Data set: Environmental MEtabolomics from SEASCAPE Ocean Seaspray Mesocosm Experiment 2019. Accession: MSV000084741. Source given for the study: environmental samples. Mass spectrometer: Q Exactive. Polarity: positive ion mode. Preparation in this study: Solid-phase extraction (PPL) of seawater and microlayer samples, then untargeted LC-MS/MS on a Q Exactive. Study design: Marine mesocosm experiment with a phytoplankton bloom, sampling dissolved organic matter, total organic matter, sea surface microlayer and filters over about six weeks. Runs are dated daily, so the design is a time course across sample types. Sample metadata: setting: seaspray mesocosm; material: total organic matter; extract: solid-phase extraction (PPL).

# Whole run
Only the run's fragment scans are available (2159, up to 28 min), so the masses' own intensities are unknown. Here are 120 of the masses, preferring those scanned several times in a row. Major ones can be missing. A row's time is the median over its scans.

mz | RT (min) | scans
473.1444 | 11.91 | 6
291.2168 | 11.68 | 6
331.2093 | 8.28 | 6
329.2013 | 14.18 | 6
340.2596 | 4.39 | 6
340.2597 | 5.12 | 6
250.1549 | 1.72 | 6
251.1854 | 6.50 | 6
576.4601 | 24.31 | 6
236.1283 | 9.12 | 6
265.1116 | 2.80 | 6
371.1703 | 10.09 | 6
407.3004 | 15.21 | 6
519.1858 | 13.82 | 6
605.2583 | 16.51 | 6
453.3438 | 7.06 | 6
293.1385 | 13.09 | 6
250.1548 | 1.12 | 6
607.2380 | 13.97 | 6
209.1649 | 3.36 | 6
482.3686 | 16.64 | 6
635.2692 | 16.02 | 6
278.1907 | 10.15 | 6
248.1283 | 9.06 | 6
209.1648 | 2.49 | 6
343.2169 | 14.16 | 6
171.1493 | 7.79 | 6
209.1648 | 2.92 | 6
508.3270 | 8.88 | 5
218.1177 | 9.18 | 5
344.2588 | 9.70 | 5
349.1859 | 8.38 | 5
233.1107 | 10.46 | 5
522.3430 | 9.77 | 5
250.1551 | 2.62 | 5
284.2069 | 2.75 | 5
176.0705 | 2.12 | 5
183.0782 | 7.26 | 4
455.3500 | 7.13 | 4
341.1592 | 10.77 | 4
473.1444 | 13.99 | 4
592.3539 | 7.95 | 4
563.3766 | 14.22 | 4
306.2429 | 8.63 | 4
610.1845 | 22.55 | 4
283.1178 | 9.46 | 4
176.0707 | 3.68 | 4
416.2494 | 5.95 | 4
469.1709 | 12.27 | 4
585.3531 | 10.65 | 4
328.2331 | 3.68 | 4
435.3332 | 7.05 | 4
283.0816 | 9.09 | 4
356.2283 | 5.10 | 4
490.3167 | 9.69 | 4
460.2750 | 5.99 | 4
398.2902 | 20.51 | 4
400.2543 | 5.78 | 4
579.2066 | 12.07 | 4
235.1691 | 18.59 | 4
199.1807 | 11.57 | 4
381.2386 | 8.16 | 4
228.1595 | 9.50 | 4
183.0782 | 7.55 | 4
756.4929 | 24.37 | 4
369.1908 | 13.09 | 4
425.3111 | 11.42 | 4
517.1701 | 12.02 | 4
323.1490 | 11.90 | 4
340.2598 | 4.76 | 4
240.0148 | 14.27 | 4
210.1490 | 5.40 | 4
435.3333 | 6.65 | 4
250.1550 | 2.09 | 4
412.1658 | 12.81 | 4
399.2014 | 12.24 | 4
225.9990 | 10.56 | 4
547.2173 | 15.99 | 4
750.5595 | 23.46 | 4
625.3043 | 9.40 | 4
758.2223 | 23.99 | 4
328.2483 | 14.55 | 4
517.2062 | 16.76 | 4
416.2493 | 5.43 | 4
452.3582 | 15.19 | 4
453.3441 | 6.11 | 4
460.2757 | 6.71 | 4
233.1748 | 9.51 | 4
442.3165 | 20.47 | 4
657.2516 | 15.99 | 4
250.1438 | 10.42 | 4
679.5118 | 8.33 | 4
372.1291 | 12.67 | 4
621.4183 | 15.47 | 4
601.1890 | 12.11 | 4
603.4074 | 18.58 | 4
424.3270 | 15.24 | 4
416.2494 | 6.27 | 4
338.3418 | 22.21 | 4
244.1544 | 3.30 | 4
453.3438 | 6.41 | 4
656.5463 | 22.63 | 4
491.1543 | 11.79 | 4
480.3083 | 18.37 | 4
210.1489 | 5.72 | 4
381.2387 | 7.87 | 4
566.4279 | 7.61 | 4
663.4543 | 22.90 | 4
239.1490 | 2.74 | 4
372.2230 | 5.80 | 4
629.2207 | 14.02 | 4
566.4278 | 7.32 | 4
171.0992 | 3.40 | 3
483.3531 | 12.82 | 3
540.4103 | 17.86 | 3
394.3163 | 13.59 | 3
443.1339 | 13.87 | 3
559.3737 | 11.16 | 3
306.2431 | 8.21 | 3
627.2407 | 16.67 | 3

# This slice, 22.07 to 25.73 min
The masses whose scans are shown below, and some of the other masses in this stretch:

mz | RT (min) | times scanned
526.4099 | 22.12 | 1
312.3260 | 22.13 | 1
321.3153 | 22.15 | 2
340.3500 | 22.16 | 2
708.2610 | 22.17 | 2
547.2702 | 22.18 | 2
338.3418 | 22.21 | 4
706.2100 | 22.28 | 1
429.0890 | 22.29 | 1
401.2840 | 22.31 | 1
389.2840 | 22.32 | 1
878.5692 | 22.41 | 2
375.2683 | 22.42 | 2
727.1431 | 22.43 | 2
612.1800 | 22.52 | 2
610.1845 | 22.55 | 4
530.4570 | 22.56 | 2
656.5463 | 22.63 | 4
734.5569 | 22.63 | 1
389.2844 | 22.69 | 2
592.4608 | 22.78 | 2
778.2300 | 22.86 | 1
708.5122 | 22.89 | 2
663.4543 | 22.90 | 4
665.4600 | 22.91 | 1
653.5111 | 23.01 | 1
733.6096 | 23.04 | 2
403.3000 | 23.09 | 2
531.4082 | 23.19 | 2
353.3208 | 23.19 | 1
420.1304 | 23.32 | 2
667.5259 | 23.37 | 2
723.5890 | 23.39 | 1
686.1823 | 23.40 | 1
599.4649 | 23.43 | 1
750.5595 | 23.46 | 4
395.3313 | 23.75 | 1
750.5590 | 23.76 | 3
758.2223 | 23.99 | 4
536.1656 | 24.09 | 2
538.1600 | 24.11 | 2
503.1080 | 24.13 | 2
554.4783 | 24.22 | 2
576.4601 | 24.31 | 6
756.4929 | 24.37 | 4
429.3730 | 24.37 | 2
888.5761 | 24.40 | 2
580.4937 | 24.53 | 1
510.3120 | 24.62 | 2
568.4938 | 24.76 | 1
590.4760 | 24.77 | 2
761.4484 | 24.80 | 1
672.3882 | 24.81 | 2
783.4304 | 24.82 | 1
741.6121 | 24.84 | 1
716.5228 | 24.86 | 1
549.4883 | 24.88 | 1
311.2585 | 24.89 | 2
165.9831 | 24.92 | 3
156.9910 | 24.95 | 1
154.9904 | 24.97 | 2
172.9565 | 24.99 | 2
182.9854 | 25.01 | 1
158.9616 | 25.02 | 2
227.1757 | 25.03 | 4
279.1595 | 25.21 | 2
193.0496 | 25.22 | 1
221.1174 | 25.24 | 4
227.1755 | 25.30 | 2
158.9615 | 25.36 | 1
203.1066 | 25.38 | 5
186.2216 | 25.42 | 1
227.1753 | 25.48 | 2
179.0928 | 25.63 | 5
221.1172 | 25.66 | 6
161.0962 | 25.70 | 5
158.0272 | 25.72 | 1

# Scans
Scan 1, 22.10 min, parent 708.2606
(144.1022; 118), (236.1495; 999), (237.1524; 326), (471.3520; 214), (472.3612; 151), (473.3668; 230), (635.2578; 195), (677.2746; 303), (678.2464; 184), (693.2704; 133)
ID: Small ions: 144.1022 C7H14NO2+. No confident formula. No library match.

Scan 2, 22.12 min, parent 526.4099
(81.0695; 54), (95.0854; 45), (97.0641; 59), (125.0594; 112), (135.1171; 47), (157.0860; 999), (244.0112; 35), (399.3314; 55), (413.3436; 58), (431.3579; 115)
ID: Ion formula probably C30H56NO6+. A better scan would help confirm this. Confidence 0.79.

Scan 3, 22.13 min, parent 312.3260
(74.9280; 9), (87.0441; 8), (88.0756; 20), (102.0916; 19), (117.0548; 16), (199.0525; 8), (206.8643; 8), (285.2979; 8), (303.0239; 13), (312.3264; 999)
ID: Fragment formulas: 102.0916 C5H12NO+, 88.0756 C4H10NO+. Likely formula C20H41NO ([M+H]+, ion C20H42NO+).

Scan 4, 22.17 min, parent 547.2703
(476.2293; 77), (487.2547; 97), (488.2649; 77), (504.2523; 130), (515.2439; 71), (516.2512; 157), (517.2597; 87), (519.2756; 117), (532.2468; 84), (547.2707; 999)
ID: Precursor loses CO to 519.2756, CH2O to 517.2597, CH4O to 515.2439. Peaks explained: 519.2756 C33H35N4O2+, 517.2597 C33H33N4O2+, 515.2439 C33H31N4O2+. Ion formula probably C34H35N4O3+.

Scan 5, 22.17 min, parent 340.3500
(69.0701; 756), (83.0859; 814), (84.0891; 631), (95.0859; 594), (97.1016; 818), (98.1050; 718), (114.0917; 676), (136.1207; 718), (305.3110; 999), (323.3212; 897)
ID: Small ions: 114.0917 C6H12NO+, 97.1016 C7H13+, 95.0859 C7H11+, 83.0859 C6H11+, 69.0701 C5H9+. No confident formula. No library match.

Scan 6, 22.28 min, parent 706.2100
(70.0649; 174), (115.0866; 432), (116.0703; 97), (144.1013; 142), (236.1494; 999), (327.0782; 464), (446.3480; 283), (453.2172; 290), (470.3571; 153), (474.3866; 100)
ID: Small ions: 116.0703 C5H10NO2+, 115.0866 C5H11N2O+, 70.0649 C4H8N+. Commonly read as 70.0649 (proline immonium), though other structures fit. No confident formula. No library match.

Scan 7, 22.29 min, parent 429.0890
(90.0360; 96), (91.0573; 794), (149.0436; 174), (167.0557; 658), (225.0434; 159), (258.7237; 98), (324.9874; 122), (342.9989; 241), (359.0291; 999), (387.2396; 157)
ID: Reads as siloxane background ion. Confidence 0.95.

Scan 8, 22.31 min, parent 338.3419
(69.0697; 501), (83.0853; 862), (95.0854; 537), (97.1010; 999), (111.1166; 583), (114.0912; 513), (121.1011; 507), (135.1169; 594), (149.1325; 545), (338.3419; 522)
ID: Assigned ions: 97.1010 C7H13+, 83.0853 C6H11+. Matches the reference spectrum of FA 22:1 amide: C22H43NO, ion [M+H]+. Double-bond position and branching are not determined. Class: fatty acid amide.

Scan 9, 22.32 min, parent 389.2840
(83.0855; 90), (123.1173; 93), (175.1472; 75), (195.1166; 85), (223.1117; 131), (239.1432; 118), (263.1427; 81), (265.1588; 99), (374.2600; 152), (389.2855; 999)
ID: Ion formula probably C28H37O+. This ion alone may not settle the call. Confidence 0.57.

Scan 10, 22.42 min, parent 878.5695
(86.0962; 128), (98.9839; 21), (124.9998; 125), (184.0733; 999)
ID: Assigned ions: 184.0733 C5H15NO4P+, 86.0962 C5H12N+. phosphatidylcholine; PC 44:12; C52H80NO8P; [M+H]+. Sum composition; the individual chains are not resolved.

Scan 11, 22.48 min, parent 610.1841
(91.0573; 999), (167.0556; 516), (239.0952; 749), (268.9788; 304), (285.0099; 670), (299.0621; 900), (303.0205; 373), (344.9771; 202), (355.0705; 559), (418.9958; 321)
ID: Reads as siloxane background ion. Confidence 0.95.

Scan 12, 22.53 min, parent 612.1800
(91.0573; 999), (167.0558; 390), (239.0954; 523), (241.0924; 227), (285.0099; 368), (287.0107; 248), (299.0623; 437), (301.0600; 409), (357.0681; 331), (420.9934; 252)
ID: Reads as siloxane background ion. A better scan would help confirm this. Confidence 0.93.

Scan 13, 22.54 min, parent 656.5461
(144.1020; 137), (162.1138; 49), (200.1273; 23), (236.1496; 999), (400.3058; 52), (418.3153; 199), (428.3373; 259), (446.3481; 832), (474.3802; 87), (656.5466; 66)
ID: Peaks explained: 446.3481 C24H48NO6+, 428.3373 C24H46NO5+, 236.1496 C10H22NO5+. DGTS or DGTA betaine lipid; DGTS 28:0; C38H73NO7; [M+H]+. Sum composition; the individual chains are not resolved.

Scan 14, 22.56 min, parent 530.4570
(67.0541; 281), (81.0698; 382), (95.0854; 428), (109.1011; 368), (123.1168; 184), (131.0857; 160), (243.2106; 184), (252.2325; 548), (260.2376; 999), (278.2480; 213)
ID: Assigned ions: 260.2376 C18H30N+, 252.2325 C16H30NO+, 95.0854 C7H11+. Likely formula C34H59NO3 ([M+H]+, ion C34H60NO3+). Confidence 0.82. Likely class: Fatty Acyls.

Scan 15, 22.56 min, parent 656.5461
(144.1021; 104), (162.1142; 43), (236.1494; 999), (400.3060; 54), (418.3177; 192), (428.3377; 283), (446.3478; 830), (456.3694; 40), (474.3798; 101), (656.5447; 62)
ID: Peaks explained: 446.3478 C24H48NO6+, 428.3377 C24H46NO5+, 418.3177 C22H44NO6+, 236.1494 C10H22NO5+. Level 3: DGTS 28:0 | C38H73NO7 | [M+H]+. Only the total of carbons and double bonds is known.

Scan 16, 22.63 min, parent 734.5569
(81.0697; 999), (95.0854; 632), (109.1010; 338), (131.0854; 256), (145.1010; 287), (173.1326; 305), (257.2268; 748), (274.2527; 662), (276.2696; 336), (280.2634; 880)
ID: Fragment formulas: 280.2634 C18H34NO+, 274.2527 C19H32N+, 257.2268 C19H29+, 109.1010 C8H13+, 95.0854 C7H11+, 81.0697 C6H9+. Likely the lipid HexCer 37:4;O3 (C43H77NO9, [M+H-H2O]+). Confidence 0.83.

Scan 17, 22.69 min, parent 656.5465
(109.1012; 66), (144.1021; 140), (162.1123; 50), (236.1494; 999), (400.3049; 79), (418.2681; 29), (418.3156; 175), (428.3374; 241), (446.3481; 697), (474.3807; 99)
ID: [M+H]+ of DGTS 28:0, C38H73NO7 (rule-based lipid annotation). Only the total of carbons and double bonds is known.

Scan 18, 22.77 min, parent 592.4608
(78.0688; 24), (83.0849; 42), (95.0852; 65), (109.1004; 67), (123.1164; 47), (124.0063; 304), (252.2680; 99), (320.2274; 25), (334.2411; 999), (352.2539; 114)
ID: Assigned ions: 334.2411 C17H36NO3S+, 252.2680 C17H34N+, 124.0063 C2H6NO3S+, 123.1164 C9H15+, 109.1004 C8H13+, 95.0852 C7H11+. Likely formula C32H65NO6S ([M+H]+, ion C32H66NO6S+). Confidence 0.92. Likely class: Fatty Acyls.
Ranked candidates for C32H65NO6S [M+H]+: CC(C)CCCCCCCCCCCC(O)C(CS(=O)(=O)O)NC(=O)C(O)CCCCCCCCCCC(C)C 23%; CCCCCCCCCCCCCCC(O)C(CS(=O)(=O)O)NC(=O)C(O)CCCCCCCCCCCCC 3%; none of these 74%

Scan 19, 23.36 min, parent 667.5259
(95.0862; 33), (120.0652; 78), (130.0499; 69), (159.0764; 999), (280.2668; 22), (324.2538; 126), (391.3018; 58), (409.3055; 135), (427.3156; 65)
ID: Assigned ions: 409.3055 C23H41N2O4+, 324.2538 C19H34NO3+, 159.0764 C6H11N2O3+. Likely formula C38H70N2O7 ([M+H]+, ion C38H71N2O7+). Confidence 0.98. Likely class: Carboxylic acids and derivatives.
Ranked candidates for C38H70N2O7 [M+H]+: COC(=O)C(CO)NC(=O)CNC(=O)CC(CCCCCCCCCCCC(C)C)OC(=O)CCC=CCCCCCCCC(C)C 30%; CC(C)CCCCCCCC=CCCC(=O)OC(CCCCCCCCCCCC(C)C)CC(=O)NCC(=O)NC(C(=O)O)C(C)O (in silico) 4%; none of these 66%

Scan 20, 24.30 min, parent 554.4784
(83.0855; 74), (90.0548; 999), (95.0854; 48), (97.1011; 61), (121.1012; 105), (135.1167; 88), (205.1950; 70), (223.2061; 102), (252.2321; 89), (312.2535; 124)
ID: Assigned product ions: 312.2535 C18H34NO3+, 252.2321 C16H30NO+, 223.2061 C15H27O+, 135.1167 C10H15+, 121.1012 C9H13+, 90.0548 C3H8NO2+. Composition C33H64NO5+; not identified further. Confidence 1.00. Likely class: Carboxylic acids and derivatives.

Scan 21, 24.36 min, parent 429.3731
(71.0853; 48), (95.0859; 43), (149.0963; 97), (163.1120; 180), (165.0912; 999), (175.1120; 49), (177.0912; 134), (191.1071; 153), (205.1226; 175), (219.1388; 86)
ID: Fragment formulas: 205.1226 C13H17O2+, 191.1071 C12H15O2+, 177.0912 C11H13O2+, 165.0912 C10H13O2+, 163.1120 C11H15O+, 149.0963 C10H13O+. Composition C29H49O2+; not identified further. Confidence 0.99.
Ranked candidates: Cc1c(C)c2c(c(C)c1O)C=CC(C)(CCCC(C)CCCC(C)CCCC(C)C)O2 as [M+H]+ 12%; Tocopherylquinone, CC1=C(C)C(=O)C(CCC(C)(O)CCCC(C)CCCC(C)CCCC(C)C)=C(C)C1=O as [M+H-H2O]+ 9%; Cc1c(C)c2c(c(C)c1O)CCC(C)(CCCC(C)CCCC(C)CCCC(C)(C)O)O2 as [M+H-H2O]+ 4%; 13-hydroxy-alpha-tocopherol, Cc1c(C)c2c(c(C)c1O)CCC(C)(CCCC(C)CCCC(C)CCCC(C)CO)O2 as [M+H-H2O]+ 3%; none of these 72%

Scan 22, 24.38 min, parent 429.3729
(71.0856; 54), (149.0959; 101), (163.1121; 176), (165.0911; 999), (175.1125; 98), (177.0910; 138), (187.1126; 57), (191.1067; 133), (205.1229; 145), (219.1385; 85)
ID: Assigned ions: 205.1229 C13H17O2+, 165.0911 C10H13O2+, 163.1121 C11H15O+. Likely formula C29H48O2 ([M+H]+, ion C29H49O2+). Confidence 0.70. Likely class: Prenol lipids.

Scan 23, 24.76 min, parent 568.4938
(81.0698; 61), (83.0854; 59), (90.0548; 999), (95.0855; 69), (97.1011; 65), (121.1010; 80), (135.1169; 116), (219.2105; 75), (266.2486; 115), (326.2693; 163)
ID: Fragment formulas: 326.2693 C19H36NO3+, 135.1169 C10H15+, 90.0548 C3H8NO2+. Likely formula C34H65NO5 ([M+H]+, ion C34H66NO5+). Confidence 0.96. Likely class: Carboxylic acids and derivatives.
Ranked candidates for C34H65NO5 [M+H]+: COC(=O)CNC(=O)CC(CCCCCCCCCCC(C)C)OC(=O)CCCCCCCCCCCC(C)C (in silico) 8%; CCCCCCCCCCCCCC(CC(=O)NCC(=O)OC)OC(=O)CCCCCCCCCCCC(C)C (in silico) 7%; none of these 85%

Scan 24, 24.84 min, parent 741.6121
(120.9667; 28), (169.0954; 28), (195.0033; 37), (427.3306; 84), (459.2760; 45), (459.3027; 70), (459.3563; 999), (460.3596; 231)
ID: Tentatively CCCCCCCC=CCC=CCCCCCCCCCCCCCC(=O)OC(CCCCCC)CCCCCC(=O)NC(CCCN)C(=O)O or a related isomer (C44H82N2O5, [M+Na]+). Confidence 0.51. Likely class: Carboxylic acids and derivatives. This ion alone may not settle the call.

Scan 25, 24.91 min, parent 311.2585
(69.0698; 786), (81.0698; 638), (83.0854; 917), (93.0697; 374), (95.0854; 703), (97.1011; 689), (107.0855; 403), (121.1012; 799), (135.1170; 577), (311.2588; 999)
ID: Peaks explained: 121.1012 C9H13+, 83.0854 C6H11+. Composition C19H35O3+; not identified further. Confidence 1.00.

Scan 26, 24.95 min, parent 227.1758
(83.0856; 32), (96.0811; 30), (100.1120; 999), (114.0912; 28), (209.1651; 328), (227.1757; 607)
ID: Assigned ions: 209.1651 C12H21N2O+, 100.1120 C6H14N+. Composition C12H23N2O2+; not identified further. Confidence 1.00.

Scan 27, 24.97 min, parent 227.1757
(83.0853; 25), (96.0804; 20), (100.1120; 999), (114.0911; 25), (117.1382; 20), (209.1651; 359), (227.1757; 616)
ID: Fragment formulas: 209.1651 C12H21N2O+, 100.1120 C6H14N+. Composition C12H23N2O2+; not identified further. Confidence 1.00.

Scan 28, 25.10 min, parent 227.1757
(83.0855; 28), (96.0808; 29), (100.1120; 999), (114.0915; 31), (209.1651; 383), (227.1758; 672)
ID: Assigned ions: 209.1651 C12H21N2O+, 100.1120 C6H14N+. Composition C12H23N2O2+; not identified further. Confidence 1.00.

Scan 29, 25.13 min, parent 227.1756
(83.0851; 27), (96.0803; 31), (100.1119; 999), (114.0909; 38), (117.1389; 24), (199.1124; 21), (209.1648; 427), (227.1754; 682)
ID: Fragments: 209.1648 C12H21N2O+, 100.1119 C6H14N+. Composition C12H23N2O2+; not identified further. Confidence 1.00.

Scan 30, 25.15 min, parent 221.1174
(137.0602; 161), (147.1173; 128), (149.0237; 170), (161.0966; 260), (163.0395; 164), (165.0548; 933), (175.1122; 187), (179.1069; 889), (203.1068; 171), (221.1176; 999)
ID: Assigned ions: 179.1069 C11H15O2+, 175.1122 C12H15O+, 165.0548 C9H9O3+, 161.0966 C11H13O+. Composition C13H17O3+; not identified further. Confidence 1.00.

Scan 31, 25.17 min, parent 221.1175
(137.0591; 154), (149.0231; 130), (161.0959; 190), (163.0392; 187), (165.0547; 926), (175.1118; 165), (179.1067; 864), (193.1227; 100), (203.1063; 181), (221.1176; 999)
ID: Assigned product ions: 203.1063 C13H15O2+, 179.1067 C11H15O2+, 175.1118 C12H15O+, 165.0547 C9H9O3+, 163.0392 C9H7O3+, 161.0959 C11H13O+. Composition C13H17O3+; not identified further. Confidence 1.00.

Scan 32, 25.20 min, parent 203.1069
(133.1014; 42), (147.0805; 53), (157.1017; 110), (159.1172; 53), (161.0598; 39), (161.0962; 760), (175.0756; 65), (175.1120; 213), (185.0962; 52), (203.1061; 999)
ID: Fragment formulas: 175.1120 C12H15O+, 161.0962 C11H13O+, 157.1017 C12H13+. Composition C13H15O2+; not identified further. Confidence 1.00.

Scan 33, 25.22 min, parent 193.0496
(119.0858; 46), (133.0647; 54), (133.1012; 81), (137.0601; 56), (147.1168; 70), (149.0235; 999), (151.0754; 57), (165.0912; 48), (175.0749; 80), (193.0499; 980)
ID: Fragment formulas: 149.0235 C8H5O3+, 137.0601 C8H9O2+. Composition C10H9O4+; not identified further. Confidence 0.98.
Ranked candidates: 4-[(2-hydroxyethoxy)carbonyl]benzoic acid, O=C(O)c1ccc(C(=O)OCCO)cc1 as [M+H-H2O]+ 14%; 3,4-dihydro-2,5-benzodioxocine-1,6-dione, O=C1OCCOC(=O)c2ccccc21 as [M+H]+ 9%; 3,6-dioxabicyclo[6.3.1]dodeca-1(12),8,10-triene-2,7-dione, O=C1OCCOC(=O)c2cccc1c2 as [M+H]+ 7%; 3,6-dioxabicyclo[6.2.2]dodeca-1(10),8,11-triene-2,7-dione, O=C1OCCOC(=O)c2ccc1cc2 as [M+H]+ 5%; none of these 65%

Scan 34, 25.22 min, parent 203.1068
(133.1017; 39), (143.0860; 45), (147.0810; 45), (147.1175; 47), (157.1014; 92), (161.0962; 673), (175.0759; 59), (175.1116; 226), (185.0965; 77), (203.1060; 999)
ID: Peaks explained: 175.1116 C12H15O+, 161.0962 C11H13O+, 157.1014 C12H13+. Composition C13H15O2+; not identified further. Confidence 1.00.

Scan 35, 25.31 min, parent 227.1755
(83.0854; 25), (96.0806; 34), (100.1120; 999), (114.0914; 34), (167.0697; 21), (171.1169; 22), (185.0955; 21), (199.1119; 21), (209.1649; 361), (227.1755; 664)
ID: Assigned ions: 209.1649 C12H21N2O+, 100.1120 C6H14N+. Composition C12H23N2O2+; not identified further. Confidence 1.00.

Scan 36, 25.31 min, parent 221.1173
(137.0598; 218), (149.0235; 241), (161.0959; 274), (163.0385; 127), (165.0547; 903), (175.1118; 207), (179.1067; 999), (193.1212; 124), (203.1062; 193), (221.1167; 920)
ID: Fragment formulas: 179.1067 C11H15O2+, 165.0547 C9H9O3+, 161.0959 C11H13O+. Composition C13H17O3+; not identified further. Confidence 1.00.

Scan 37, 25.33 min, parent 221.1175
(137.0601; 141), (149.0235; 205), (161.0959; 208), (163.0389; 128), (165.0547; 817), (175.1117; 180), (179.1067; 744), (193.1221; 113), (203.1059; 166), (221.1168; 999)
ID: Fragment formulas: 203.1059 C13H15O2+, 179.1067 C11H15O2+, 175.1117 C12H15O+, 165.0547 C9H9O3+, 161.0959 C11H13O+, 149.0235 C8H5O3+. Composition C13H17O3+; not identified further. Confidence 1.00.

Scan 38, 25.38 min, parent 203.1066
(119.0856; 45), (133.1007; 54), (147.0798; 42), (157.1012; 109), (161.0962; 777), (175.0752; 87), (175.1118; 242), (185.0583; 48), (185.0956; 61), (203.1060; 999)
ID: Assigned product ions: 175.1118 C12H15O+, 161.0962 C11H13O+, 157.1012 C12H13+. Composition C13H15O2+; not identified further. Confidence 1.00.

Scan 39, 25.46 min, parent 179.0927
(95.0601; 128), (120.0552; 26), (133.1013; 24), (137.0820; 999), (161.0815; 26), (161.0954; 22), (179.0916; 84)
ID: Peaks explained: 137.0820 C6H9N4+, 95.0601 C5H7N2+. Composition C8H11N4O+; not identified further. Confidence 1.00.

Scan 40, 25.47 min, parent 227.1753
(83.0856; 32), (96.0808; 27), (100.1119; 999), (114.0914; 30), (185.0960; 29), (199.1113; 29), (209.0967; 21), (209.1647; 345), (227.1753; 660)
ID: Assigned ions: 209.1647 C12H21N2O+, 100.1119 C6H14N+. Composition C12H23N2O2+; not identified further. Confidence 1.00.

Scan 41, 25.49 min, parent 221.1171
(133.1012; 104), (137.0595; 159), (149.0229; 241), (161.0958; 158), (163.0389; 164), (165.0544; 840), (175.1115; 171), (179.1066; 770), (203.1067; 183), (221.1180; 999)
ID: Fragment formulas: 179.1066 C11H15O2+, 165.0544 C9H9O3+, 149.0229 C8H5O3+. Composition C13H17O3+; not identified further. Confidence 1.00.

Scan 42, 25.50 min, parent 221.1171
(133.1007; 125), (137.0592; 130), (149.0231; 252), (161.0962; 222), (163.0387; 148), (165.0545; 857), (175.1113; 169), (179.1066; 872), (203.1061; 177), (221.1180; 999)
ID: Assigned ions: 179.1066 C11H15O2+, 165.0545 C9H9O3+, 149.0231 C8H5O3+. Composition C13H17O3+; not identified further. Confidence 1.00.

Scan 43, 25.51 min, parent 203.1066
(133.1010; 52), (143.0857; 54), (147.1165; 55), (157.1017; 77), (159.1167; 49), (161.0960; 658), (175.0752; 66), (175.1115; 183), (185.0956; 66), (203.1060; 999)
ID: Fragment formulas: 175.1115 C12H15O+, 175.0752 C11H11O2+, 161.0960 C11H13O+, 157.1017 C12H13+. Composition C13H15O2+; not identified further. Confidence 1.00.

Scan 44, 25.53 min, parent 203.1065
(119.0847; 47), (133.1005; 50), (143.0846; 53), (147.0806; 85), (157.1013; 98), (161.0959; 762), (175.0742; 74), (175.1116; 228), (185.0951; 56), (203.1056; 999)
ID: Composition C13H15O2+; not identified further. Confidence 1.00.

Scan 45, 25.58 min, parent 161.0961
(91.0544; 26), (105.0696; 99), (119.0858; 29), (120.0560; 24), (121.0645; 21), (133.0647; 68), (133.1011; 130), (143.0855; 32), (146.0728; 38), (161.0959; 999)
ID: Fragments: 133.1011 C10H13+, 105.0696 C8H9+. Composition C11H13O+; not identified further. Confidence 1.00.

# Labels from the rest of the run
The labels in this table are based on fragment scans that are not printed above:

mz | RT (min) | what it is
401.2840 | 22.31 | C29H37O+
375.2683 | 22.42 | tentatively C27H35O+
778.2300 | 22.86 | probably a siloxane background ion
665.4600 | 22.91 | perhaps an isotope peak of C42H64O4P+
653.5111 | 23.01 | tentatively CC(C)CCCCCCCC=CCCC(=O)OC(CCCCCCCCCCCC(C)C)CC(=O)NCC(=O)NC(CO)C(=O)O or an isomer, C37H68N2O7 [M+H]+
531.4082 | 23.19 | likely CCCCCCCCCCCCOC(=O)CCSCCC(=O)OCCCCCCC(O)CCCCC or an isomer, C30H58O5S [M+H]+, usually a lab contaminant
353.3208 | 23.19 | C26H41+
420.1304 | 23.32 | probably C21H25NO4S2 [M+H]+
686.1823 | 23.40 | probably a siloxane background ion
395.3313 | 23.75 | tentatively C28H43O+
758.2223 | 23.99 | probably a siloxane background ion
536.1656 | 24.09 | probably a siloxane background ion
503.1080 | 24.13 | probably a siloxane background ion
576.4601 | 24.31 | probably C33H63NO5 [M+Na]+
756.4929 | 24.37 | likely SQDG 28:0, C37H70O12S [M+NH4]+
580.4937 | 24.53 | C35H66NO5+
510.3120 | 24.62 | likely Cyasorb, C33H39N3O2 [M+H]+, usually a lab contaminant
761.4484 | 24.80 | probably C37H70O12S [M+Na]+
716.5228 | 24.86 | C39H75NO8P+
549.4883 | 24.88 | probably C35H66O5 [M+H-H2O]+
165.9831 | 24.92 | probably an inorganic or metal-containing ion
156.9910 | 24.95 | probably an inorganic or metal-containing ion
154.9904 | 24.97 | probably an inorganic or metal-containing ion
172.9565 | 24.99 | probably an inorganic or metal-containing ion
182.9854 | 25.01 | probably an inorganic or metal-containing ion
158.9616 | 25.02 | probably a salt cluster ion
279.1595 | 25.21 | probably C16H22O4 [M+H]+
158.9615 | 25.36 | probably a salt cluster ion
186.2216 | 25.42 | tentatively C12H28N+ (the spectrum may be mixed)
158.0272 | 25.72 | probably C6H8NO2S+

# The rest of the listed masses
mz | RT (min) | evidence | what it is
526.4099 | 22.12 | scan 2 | tentatively C30H56NO6+
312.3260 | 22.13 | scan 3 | probably C20H41NO [M+H]+
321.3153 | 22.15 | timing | probably [M+H-NH3]+ of the molecule that gives 338.3418 (putatively FA 22:1 amide), usually a lab contaminant
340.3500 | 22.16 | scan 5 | no label
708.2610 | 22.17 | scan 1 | no label
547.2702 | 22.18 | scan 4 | tentatively C34H35N4O3+
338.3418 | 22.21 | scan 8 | putatively FA 22:1 amide, C22H43NO [M+H]+, usually a lab contaminant
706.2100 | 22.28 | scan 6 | no label
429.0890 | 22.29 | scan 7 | probably a siloxane background ion
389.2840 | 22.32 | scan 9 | tentatively C28H37O+
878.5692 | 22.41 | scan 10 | PC 44:12, C52H80NO8P [M+H]+
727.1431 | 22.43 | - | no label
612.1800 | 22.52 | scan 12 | probably a siloxane background ion
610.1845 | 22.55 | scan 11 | probably a siloxane background ion
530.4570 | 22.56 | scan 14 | probably C34H59NO3 [M+H]+
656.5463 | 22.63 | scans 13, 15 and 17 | DGTS 28:0, C38H73NO7 [M+H]+
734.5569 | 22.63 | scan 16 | likely HexCer 37:4;O3, C43H77NO9 [M+H-H2O]+
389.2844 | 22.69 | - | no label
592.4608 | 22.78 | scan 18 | probably C32H65NO6S [M+H]+
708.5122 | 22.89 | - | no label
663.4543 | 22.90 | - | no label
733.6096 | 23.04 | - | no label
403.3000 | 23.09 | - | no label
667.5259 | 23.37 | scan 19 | probably C38H70N2O7 [M+H]+
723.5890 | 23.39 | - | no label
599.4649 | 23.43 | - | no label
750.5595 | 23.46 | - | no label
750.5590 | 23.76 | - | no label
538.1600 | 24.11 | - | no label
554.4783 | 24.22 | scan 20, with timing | probably [M+H]+ of the molecule that gives 576.4601 (C33H63NO5)
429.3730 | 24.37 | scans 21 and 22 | probably C29H48O2 [M+H]+
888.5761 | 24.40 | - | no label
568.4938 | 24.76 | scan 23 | probably C34H65NO5 [M+H]+
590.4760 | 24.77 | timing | probably [M+Na]+ of the molecule that gives 568.4938 (C34H65NO5)
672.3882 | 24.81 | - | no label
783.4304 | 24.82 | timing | probably [M+2Na-H]+ of the molecule that gives 761.4484 (C37H70O12S)
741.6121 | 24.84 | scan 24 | tentatively CCCCCCCC=CCC=CCCCCCCCCCCCCCC(=O)OC(CCCCCC)CCCCCC(=O)NC(CCCN)C(=O)O or an isomer, C44H82N2O5 [M+Na]+
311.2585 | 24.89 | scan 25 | C19H35O3+
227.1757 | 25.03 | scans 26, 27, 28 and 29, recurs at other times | C12H23N2O2+ (perhaps background, or a peak's tail)
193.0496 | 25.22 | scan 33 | C10H9O4+
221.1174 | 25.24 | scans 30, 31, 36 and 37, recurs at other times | C13H17O3+ (perhaps background, or a peak's tail)
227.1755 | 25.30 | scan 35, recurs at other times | C12H23N2O2+ (perhaps background, or a peak's tail)
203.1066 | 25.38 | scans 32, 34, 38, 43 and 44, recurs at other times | C13H15O2+ (perhaps background, or a peak's tail)
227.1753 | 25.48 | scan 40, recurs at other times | C12H23N2O2+ (perhaps background, or a peak's tail)
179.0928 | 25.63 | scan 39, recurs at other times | C8H11N4O+ (perhaps background, or a peak's tail)
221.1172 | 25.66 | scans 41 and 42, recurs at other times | C13H17O3+ (perhaps background, or a peak's tail)
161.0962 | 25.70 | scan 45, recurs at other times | C11H13O+ (perhaps background, or a peak's tail)

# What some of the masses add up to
- At 22.21 min, 2 masses probably come from one molecule, putatively FA 22:1 amide (C22H43NO), usually a lab contaminant: 338.3418 [M+H]+ and 321.3153 [M+H-NH3]+.
- At 24.31 min, 2 masses probably come from one molecule, C33H63NO5: 576.4601 [M+Na]+ and 554.4783 [M+H]+.
- At 24.76 min, 2 masses probably come from one molecule, C34H65NO5: 568.4938 [M+H]+ and 590.4760 [M+Na]+.
- At 24.80 min, 2 masses probably come from one molecule, C37H70O12S: 761.4484 [M+Na]+ and 783.4304 [M+2Na-H]+.